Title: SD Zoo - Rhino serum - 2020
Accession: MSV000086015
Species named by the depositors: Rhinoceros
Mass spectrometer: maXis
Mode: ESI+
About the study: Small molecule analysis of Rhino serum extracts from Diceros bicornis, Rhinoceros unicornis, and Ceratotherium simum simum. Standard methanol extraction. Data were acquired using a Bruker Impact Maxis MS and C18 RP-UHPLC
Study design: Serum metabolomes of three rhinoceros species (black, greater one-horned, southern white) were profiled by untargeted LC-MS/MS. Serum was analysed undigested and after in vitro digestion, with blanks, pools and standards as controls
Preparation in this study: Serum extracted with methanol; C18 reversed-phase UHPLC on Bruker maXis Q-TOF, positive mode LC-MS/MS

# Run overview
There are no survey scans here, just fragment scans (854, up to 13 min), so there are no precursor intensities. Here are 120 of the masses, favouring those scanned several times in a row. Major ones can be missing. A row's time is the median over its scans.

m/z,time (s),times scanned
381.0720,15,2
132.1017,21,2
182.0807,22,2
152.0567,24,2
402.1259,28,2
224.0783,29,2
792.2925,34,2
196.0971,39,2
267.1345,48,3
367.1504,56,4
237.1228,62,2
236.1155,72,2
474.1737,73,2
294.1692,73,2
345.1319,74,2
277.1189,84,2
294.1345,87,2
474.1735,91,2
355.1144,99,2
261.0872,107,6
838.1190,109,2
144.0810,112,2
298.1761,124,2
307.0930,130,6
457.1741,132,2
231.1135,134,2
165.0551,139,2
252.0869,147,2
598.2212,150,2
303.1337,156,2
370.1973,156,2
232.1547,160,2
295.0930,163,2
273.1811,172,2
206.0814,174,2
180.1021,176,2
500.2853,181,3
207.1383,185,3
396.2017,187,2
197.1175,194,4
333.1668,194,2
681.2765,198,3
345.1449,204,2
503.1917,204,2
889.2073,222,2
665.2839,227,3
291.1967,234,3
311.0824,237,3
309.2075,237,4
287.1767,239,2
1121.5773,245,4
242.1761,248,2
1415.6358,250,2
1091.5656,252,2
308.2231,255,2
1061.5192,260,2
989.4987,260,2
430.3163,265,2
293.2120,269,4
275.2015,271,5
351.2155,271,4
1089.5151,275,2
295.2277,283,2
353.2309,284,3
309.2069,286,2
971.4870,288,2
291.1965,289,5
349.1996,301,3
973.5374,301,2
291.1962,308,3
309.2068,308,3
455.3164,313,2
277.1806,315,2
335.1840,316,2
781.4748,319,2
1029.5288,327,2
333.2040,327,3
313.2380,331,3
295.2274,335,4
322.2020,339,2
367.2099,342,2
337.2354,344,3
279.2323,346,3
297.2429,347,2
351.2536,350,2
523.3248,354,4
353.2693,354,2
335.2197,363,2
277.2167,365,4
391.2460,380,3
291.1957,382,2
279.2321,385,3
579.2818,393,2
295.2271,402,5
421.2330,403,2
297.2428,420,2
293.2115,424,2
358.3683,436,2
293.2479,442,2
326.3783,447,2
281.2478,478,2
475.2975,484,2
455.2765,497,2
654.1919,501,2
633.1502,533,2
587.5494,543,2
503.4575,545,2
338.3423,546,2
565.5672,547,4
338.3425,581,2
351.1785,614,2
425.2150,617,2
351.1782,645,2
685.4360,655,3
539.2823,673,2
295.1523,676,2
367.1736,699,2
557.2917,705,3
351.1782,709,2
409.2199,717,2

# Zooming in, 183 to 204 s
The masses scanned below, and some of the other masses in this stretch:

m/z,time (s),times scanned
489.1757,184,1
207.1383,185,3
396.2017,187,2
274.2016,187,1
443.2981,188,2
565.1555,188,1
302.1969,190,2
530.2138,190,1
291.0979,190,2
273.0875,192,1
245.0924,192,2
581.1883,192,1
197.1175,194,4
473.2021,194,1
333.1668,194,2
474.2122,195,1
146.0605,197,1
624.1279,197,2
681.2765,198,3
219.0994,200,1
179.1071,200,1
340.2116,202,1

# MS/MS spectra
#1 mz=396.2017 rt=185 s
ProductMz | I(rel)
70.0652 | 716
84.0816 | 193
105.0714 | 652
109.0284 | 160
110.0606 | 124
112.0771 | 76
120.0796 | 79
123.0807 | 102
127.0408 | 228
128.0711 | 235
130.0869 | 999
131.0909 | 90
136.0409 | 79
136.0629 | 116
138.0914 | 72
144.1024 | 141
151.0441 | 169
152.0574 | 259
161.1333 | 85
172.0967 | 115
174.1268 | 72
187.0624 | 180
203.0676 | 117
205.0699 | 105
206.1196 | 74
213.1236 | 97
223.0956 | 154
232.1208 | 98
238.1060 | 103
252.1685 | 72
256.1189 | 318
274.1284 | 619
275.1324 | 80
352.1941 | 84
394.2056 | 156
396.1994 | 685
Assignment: Small ions: 161.1333 C12H17+, 112.0771 C6H10NO+, 105.0714 C8H9+, 84.0816 C5H10N+, 70.0652 C4H8N+. Commonly read as 84.0816 (lysine or pipecolate immonium), 70.0652 (proline immonium), though other structures fit. Formula: undetermined. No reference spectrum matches.

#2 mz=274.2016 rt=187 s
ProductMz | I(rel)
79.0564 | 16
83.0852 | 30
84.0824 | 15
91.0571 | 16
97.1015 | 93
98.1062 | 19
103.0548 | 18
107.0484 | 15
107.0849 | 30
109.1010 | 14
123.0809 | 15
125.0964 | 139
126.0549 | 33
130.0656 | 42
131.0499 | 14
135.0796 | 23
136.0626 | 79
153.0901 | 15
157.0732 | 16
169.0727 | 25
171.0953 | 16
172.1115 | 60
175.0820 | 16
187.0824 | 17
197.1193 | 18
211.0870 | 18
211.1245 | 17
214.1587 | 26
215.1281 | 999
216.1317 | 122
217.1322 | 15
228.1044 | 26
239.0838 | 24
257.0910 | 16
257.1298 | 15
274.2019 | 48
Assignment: Ion C14H28NO4+, likely [M]+ of C14H28NO4; structure open. Confidence 0.93.
Peak assignments: 97.1015 = C7H13+; 125.0964 = C8H13O+; 130.0656 = C9H8N+; 215.1281 = C11H19O4+; 274.2019 = C14H28NO4+ (precursor)
Possible structures for C14H28NO4 [M]+ (probability): 2-(8-carboxyoctanoyloxy)ethyl-trimethylazanium, C[N+](C)(C)CCOC(=O)CCCCCCCC(=O)O (in silico), p=0.21; not listed, p=0.79

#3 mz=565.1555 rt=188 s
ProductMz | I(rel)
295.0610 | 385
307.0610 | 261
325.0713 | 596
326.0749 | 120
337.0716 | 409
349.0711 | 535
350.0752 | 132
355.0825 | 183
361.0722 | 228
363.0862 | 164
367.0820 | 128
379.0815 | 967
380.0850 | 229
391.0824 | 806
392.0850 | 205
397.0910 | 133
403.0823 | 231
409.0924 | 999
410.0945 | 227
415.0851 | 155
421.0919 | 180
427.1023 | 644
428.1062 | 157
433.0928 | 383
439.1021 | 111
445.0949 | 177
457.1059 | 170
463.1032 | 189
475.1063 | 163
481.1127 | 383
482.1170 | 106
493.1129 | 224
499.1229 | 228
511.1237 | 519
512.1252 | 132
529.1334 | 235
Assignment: Composition C26H29O14+; not identified further. Confidence 1.00. Class: Flavonoids.
Peak assignments: 295.0610 = C17H11O5+; 307.0610 = C18H11O5+; 325.0713 = C18H13O6+; 337.0716 = C19H13O6+; 355.0825 = C19H15O7+; 367.0820 = C20H15O7+; 397.0910 = C21H17O8+; 403.0823 = C23H15O7+; 415.0851 = C24H15O7+; 421.0919 = C23H17O8+; 427.1023 = C22H19O9+; 433.0928 = C24H17O8+; 439.1021 = C23H19O9+; 445.0949 = C25H17O8+; 463.1032 = C25H19O9+; 475.1063 = C26H19O9+; 481.1127 = C25H21O10+; 493.1129 = C26H21O10+; 499.1229 = C25H23O11+; 511.1237 = C26H23O11+; 529.1334 = C26H25O12+

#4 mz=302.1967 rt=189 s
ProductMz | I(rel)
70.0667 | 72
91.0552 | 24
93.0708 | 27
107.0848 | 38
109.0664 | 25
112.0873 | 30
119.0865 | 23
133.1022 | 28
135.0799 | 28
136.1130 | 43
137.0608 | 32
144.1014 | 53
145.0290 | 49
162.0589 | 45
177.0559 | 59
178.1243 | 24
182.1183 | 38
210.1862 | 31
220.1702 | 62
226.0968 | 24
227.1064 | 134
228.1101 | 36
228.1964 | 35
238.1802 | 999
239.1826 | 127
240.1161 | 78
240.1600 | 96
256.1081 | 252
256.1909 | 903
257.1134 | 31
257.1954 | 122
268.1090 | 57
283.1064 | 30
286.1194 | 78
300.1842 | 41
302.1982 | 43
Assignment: Composition C15H28NO5+; not identified further. A better scan would help confirm this. Confidence 0.93.
Peak assignments: 136.1130 = C9H14N+; 145.0290 = C9H5O2+; 220.1702 = C14H22NO+; 238.1802 = C14H24NO2+; 240.1600 = C13H22NO3+; 256.1909 = C14H26NO3+; 302.1982 = C15H28NO5+ (precursor)

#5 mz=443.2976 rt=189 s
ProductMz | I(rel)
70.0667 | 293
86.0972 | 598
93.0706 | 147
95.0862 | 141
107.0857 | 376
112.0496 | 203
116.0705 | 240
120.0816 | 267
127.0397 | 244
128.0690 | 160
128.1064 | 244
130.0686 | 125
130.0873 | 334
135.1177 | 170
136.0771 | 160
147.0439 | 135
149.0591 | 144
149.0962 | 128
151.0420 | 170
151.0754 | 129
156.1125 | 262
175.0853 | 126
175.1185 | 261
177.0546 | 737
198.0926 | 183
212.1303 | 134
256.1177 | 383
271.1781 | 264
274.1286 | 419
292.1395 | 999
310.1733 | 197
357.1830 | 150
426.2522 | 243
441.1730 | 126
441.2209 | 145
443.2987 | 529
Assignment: Ion C20H39N6O5+, likely [M+H]+ of C20H38N6O5; structure open. Confidence 0.93. Class: Polypeptides. A better scan would help confirm this.
Peak assignments: 86.0972 = C5H12N+; 93.0706 = C7H9+; 95.0862 = C7H11+; 107.0857 = C8H11+; 116.0705 = C5H10NO2+; 120.0816 = C8H10N+; 127.0397 = C6H7O3+; 130.0873 = C6H12NO2+; 135.1177 = C10H15+; 136.0771 = C8H10NO+; 147.0439 = C9H7O2+; 149.0591 = C7H7N3O+•; 149.0962 = C10H13O+; 151.0754 = C9H11O2+; 175.1185 = C6H15N4O2+; 177.0546 = C10H9O3+; 198.0926 = C13H12NO+; 212.1303 = C11H18NO3+; 271.1781 = C12H23N4O3+; 274.1286 = C10H18N4O5+•; 443.2987 = C20H39N6O5+ (precursor)
Possible structures for C20H38N6O5 [M+H]+ (probability): Leupeptin acid, CC(=O)NC(CC(C)C)C(=O)NC(CC(C)C)C(=O)NC(CCCN=C(N)N)C(=O)O, p=0.17; CCC(C)C(NC(C)=O)C(=O)NC(CC(C)C)C(=O)NC(CCCN=C(N)N)C(=O)O (in silico), p=0.06; not listed, p=0.77

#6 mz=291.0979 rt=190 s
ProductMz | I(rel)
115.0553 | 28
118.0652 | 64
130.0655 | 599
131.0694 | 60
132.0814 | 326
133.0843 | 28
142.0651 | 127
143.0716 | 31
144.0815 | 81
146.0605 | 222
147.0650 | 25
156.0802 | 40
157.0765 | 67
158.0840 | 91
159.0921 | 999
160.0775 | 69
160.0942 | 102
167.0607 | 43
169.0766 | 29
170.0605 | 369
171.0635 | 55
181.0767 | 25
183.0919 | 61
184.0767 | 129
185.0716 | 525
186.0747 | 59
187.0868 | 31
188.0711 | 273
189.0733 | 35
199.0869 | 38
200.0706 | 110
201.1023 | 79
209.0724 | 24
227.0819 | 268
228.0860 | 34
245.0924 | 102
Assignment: Composition C14H15N2O5+; not identified further. Confidence 1.00. Class: Carboxylic acids and derivatives.
Peak assignments: 118.0652 = C8H8N+; 130.0655 = C9H8N+; 132.0814 = C9H10N+; 142.0651 = C10H8N+; 144.0815 = C10H10N+; 146.0605 = C9H8NO+; 157.0765 = C10H9N2+; 159.0921 = C10H11N2+; 167.0607 = C11H7N2+; 170.0605 = C11H8NO+; 183.0919 = C12H11N2+; 184.0767 = C12H10NO+; 185.0716 = C11H9N2O+; 188.0711 = C11H10NO2+; 200.0706 = C12H10NO2+; 201.1023 = C12H13N2O+; 227.0819 = C13H11N2O2+; 245.0924 = C13H13N2O3+

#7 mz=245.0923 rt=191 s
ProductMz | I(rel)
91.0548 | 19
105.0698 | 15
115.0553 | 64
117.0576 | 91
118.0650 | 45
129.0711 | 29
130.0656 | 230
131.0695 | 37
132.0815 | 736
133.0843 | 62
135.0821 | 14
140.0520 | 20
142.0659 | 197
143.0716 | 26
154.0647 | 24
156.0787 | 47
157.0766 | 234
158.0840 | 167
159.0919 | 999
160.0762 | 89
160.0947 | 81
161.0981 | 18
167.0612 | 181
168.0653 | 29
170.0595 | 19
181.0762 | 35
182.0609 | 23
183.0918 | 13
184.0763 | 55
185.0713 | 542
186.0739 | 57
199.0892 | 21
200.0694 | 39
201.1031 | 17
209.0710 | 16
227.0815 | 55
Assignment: Composition C13H13N2O3+; not identified further. Confidence 0.99. Class: Indoles and derivatives.
Peak assignments: 115.0553 = C9H7+; 118.0650 = C8H8N+; 130.0656 = C9H8N+; 132.0815 = C9H10N+; 142.0659 = C10H8N+; 157.0766 = C10H9N2+; 158.0840 = C10H10N2+•; 159.0919 = C10H11N2+; 160.0762 = C10H10NO+; 167.0612 = C11H7N2+; 184.0763 = C12H10NO+; 185.0713 = C11H9N2O+; 227.0815 = C13H11N2O2+

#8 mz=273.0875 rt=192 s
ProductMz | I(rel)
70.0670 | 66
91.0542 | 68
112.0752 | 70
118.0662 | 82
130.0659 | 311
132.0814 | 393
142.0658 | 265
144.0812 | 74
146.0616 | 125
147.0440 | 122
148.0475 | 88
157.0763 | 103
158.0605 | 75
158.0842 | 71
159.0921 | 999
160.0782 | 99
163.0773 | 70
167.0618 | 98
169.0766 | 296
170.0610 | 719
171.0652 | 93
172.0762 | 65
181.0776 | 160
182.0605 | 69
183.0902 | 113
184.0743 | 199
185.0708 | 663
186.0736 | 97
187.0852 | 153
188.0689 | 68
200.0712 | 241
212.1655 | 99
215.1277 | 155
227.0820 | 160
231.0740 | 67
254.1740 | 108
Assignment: Reads as calcium adduct ion (CaC10H19NO5+). Confidence 0.53.

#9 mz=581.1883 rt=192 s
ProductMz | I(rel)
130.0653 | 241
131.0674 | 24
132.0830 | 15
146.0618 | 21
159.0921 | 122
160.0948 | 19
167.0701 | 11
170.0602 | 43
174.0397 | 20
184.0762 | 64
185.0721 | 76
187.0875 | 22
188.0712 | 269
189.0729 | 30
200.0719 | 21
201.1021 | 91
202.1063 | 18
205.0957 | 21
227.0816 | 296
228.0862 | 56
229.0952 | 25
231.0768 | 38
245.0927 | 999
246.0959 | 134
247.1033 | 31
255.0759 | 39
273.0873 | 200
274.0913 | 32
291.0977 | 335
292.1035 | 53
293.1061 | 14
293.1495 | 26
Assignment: [2M+H]+ of C14H14N2O5; best candidate, uncertain: Malonyltryptophan, O=C(O)CC(=O)NC(Cc1c[nH]c2ccccc12)C(=O)O. Another ion of the same compound would help confirm this. Confidence 0.52.
Peak assignments: 130.0653 = C9H8N+; 159.0921 = C10H11N2+; 170.0602 = C11H8NO+; 184.0762 = C12H10NO+; 185.0721 = C11H9N2O+; 188.0712 = C11H10NO2+; 201.1021 = C12H13N2O+; 227.0816 = C13H11N2O2+; 245.0927 = C13H13N2O3+; 273.0873 = C14H13N2O4+; 291.0977 = C14H15N2O5+

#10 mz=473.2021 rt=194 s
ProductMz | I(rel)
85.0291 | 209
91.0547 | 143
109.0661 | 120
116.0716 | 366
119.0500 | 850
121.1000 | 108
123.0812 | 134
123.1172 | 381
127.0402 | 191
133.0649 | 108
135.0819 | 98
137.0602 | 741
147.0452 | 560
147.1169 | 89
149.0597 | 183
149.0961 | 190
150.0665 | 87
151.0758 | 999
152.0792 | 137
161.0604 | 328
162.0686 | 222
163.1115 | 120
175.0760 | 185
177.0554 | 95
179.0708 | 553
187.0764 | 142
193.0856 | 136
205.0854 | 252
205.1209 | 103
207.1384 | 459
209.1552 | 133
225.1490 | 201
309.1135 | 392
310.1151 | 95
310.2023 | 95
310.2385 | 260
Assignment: Tentative composition C22H33O11+. Confidence 0.53.
Peak assignments: 85.0291 = C4H5O2+; 91.0547 = C7H7+; 109.0661 = C7H9O+; 119.0500 = C8H7O+; 123.0812 = C8H11O+; 123.1172 = C9H15+; 127.0402 = C6H7O3+; 133.0649 = C9H9O+; 135.0819 = C9H11O+; 137.0602 = C8H9O2+; 147.0452 = C9H7O2+; 147.1169 = C11H15+; 149.0597 = C9H9O2+; 149.0961 = C10H13O+; 151.0758 = C9H11O2+; 161.0604 = C10H9O2+; 162.0686 = C10H10O2+•; 163.1115 = C11H15O+; 175.0760 = C11H11O2+; 177.0554 = C10H9O3+; 179.0708 = C10H11O3+; 187.0764 = C12H11O2+; 193.0856 = C11H13O3+; 207.1384 = C13H19O2+; 209.1552 = C13H21O2+; 225.1490 = C13H21O3+; 309.1135 = C19H17O4+

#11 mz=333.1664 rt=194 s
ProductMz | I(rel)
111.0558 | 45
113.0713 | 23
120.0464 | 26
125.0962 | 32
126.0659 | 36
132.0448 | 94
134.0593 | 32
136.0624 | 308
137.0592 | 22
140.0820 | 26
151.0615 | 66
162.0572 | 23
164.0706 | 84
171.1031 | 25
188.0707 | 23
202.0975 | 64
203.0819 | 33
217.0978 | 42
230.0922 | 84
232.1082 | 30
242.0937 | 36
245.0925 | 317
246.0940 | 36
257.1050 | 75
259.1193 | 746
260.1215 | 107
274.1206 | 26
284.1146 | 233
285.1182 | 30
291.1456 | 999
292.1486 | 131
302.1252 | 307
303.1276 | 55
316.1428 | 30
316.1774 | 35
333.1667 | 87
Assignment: Tentative composition C15H21N6O3+. Confidence 0.71.
Peak assignments: 111.0558 = C5H7N2O+; 132.0448 = C8H6NO+; 136.0624 = C5H6N5+; 151.0615 = C6H7N4O+; 164.0706 = C9H10NO2+; 202.0975 = C11H12N3O+; 217.0978 = C12H13N2O2+; 245.0925 = C13H13N2O3+; 257.1050 = C13H13N4O2+; 259.1193 = C13H15N4O2+; 284.1146 = C14H14N5O2+; 291.1456 = C14H19N4O3+; 302.1252 = C14H16N5O3+; 333.1667 = C15H21N6O3+ (precursor)

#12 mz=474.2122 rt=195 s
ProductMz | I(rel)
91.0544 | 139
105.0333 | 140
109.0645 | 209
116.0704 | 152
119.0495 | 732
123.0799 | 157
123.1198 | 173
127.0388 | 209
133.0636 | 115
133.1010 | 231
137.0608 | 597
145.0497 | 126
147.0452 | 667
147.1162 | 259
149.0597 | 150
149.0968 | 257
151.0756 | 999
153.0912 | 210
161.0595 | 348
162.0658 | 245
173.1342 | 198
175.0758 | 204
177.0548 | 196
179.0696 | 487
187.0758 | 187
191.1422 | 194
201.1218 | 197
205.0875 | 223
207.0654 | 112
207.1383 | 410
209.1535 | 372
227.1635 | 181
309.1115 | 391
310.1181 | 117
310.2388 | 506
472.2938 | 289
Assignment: Small ions: 173.1342 C13H17+, 116.0704 C5H10NO2+, 91.0544 C7H7+. Formula: undetermined. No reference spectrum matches.

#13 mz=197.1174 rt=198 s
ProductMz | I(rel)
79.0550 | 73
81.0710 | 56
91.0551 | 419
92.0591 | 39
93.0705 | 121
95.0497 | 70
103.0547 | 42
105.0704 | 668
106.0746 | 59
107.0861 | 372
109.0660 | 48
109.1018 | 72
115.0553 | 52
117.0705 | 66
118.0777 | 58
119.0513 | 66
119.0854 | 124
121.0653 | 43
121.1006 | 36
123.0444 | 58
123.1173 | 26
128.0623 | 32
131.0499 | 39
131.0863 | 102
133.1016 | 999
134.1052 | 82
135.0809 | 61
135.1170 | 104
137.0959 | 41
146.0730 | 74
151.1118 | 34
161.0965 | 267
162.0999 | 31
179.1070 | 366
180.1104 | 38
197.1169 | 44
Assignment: C11H16O3, seen as [M+H]+. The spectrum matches Loliolide, CC1(C)CC(O)CC2(C)OC(=O)C=C12 (MSI level 2). No standard was run, so an isomer is possible. Class: Organoheterocyclic compounds / Benzofurans.
Peak assignments: 79.0550 = C6H7+; 81.0710 = C6H9+; 91.0551 = C7H7+; 93.0705 = C7H9+; 95.0497 = C6H7O+; 103.0547 = C8H7+; 105.0704 = C8H9+; 107.0861 = C8H11+; 109.0660 = C7H9O+; 109.1018 = C8H13+; 115.0553 = C9H7+; 117.0705 = C9H9+; 119.0854 = C9H11+; 121.0653 = C8H9O+; 123.0444 = C7H7O2+; 123.1173 = C9H15+; 131.0499 = C9H7O+; 131.0863 = C10H11+; 133.1016 = C10H13+; 135.0809 = C9H11O+; 135.1170 = C10H15+; 137.0959 = C9H13O+; 151.1118 = C10H15O+; 161.0965 = C11H13O+; 179.1070 = C11H15O2+; 197.1169 = C11H17O3+ (precursor)

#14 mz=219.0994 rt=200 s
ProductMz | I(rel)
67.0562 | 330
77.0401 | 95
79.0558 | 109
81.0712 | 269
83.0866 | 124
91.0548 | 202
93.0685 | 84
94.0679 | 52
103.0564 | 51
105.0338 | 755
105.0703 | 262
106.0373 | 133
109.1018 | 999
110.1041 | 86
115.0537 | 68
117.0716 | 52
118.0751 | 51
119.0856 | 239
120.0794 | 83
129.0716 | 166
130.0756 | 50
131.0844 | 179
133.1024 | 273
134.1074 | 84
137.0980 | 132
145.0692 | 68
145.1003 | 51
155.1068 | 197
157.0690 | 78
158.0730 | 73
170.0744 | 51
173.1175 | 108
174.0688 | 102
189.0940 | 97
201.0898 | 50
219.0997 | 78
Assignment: Tentative composition C11H16NaO3+. Confidence 0.55.
Peak assignments: 81.0712 = C6H9+; 83.0866 = C6H11+; 91.0548 = C7H7+; 105.0338 = C7H5O+; 105.0703 = C8H9+; 109.1018 = C8H13+; 115.0537 = C9H7+; 119.0856 = C9H11+; 133.1024 = C10H13+; 155.1068 = C9H15O2+; 201.0898 = C11H14NaO2+; 219.0997 = C11H16NaO3+ (precursor)

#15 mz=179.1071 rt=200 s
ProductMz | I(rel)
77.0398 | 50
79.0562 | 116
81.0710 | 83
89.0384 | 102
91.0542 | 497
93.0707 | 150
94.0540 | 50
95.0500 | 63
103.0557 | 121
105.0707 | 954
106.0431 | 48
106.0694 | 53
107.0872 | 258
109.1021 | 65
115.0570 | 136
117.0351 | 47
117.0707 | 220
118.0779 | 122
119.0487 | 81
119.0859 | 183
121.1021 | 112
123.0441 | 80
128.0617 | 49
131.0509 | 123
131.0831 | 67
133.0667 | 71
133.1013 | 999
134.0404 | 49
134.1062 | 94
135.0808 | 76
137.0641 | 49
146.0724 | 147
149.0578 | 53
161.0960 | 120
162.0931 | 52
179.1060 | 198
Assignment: Composition C11H15O2+; not identified further. Confidence 1.00.
Peak assignments: 77.0398 = C6H5+; 81.0710 = C6H9+; 89.0384 = C7H5+; 91.0542 = C7H7+; 93.0707 = C7H9+; 95.0500 = C6H7O+; 103.0557 = C8H7+; 105.0707 = C8H9+; 109.1021 = C8H13+; 117.0351 = C8H5O+; 117.0707 = C9H9+; 118.0779 = C9H10+•; 119.0487 = C8H7O+; 119.0859 = C9H11+; 121.1021 = C9H13+; 123.0441 = C7H7O2+; 133.1013 = C10H13+; 135.0808 = C9H11O+; 146.0724 = C10H10O+•; 161.0960 = C11H13O+; 179.1060 = C11H15O2+ (precursor)

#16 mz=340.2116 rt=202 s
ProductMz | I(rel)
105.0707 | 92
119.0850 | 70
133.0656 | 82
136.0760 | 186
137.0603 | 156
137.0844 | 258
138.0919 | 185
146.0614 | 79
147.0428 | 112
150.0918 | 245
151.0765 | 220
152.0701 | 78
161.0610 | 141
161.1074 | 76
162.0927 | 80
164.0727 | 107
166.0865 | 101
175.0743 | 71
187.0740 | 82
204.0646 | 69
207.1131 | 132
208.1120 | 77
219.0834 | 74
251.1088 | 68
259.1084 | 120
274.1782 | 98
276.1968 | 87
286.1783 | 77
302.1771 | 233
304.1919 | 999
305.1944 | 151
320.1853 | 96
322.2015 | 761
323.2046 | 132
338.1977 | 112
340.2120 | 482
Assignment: Tentative composition C18H30NO5+. Confidence 0.81.
Peak assignments: 105.0707 = C8H9+; 119.0850 = C9H11+; 133.0656 = C9H9O+; 136.0760 = C8H10NO+; 137.0603 = C8H9O2+; 137.0844 = C8H11NO+•; 138.0919 = C8H12NO+; 146.0614 = C9H8NO+; 150.0918 = C9H12NO+; 151.0765 = C9H11O2+; 161.0610 = C10H9O2+; 162.0927 = C10H12NO+; 166.0865 = C9H12NO2+; 208.1120 = C15H14N+; 276.1968 = C17H26NO2+; 304.1919 = C18H26NO3+; 322.2015 = C18H28NO4+; 340.2120 = C18H30NO5+ (precursor)

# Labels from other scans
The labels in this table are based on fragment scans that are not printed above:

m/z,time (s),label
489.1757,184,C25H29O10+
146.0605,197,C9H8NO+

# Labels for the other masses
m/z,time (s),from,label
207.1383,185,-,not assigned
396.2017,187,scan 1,not assigned
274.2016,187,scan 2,probably C14H28NO4 [M]+
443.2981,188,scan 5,probably C20H38N6O5 [M+H]+
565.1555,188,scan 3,C26H29O14+
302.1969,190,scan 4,probably C15H28NO5+
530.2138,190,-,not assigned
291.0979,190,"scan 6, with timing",probably [M+H]+ of the molecule that gives 581.1883 (tentatively Malonyltryptophan)
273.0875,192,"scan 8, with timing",probably [M+H-H2O]+ of the molecule that gives 581.1883 (tentatively Malonyltryptophan)
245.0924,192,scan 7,C13H13N2O3+
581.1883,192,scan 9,"tentatively Malonyltryptophan, C14H14N2O5 [2M+H]+"
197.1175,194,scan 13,"putatively Loliolide, C11H16O3 [M+H]+"
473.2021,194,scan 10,tentatively C22H33O11+
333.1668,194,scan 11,tentatively C15H21N6O3+
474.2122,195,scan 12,not assigned
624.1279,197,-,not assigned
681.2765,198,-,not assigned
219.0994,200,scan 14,tentatively C11H16NaO3+
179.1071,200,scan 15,C11H15O2+
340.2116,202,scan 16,tentatively C18H30NO5+

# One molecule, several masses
- At 192 s, 3 masses probably come from one molecule, tentatively Malonyltryptophan (C14H14N2O5): 581.1883 [2M+H]+, 291.0979 [M+H]+ and 273.0875 [M+H-H2O]+.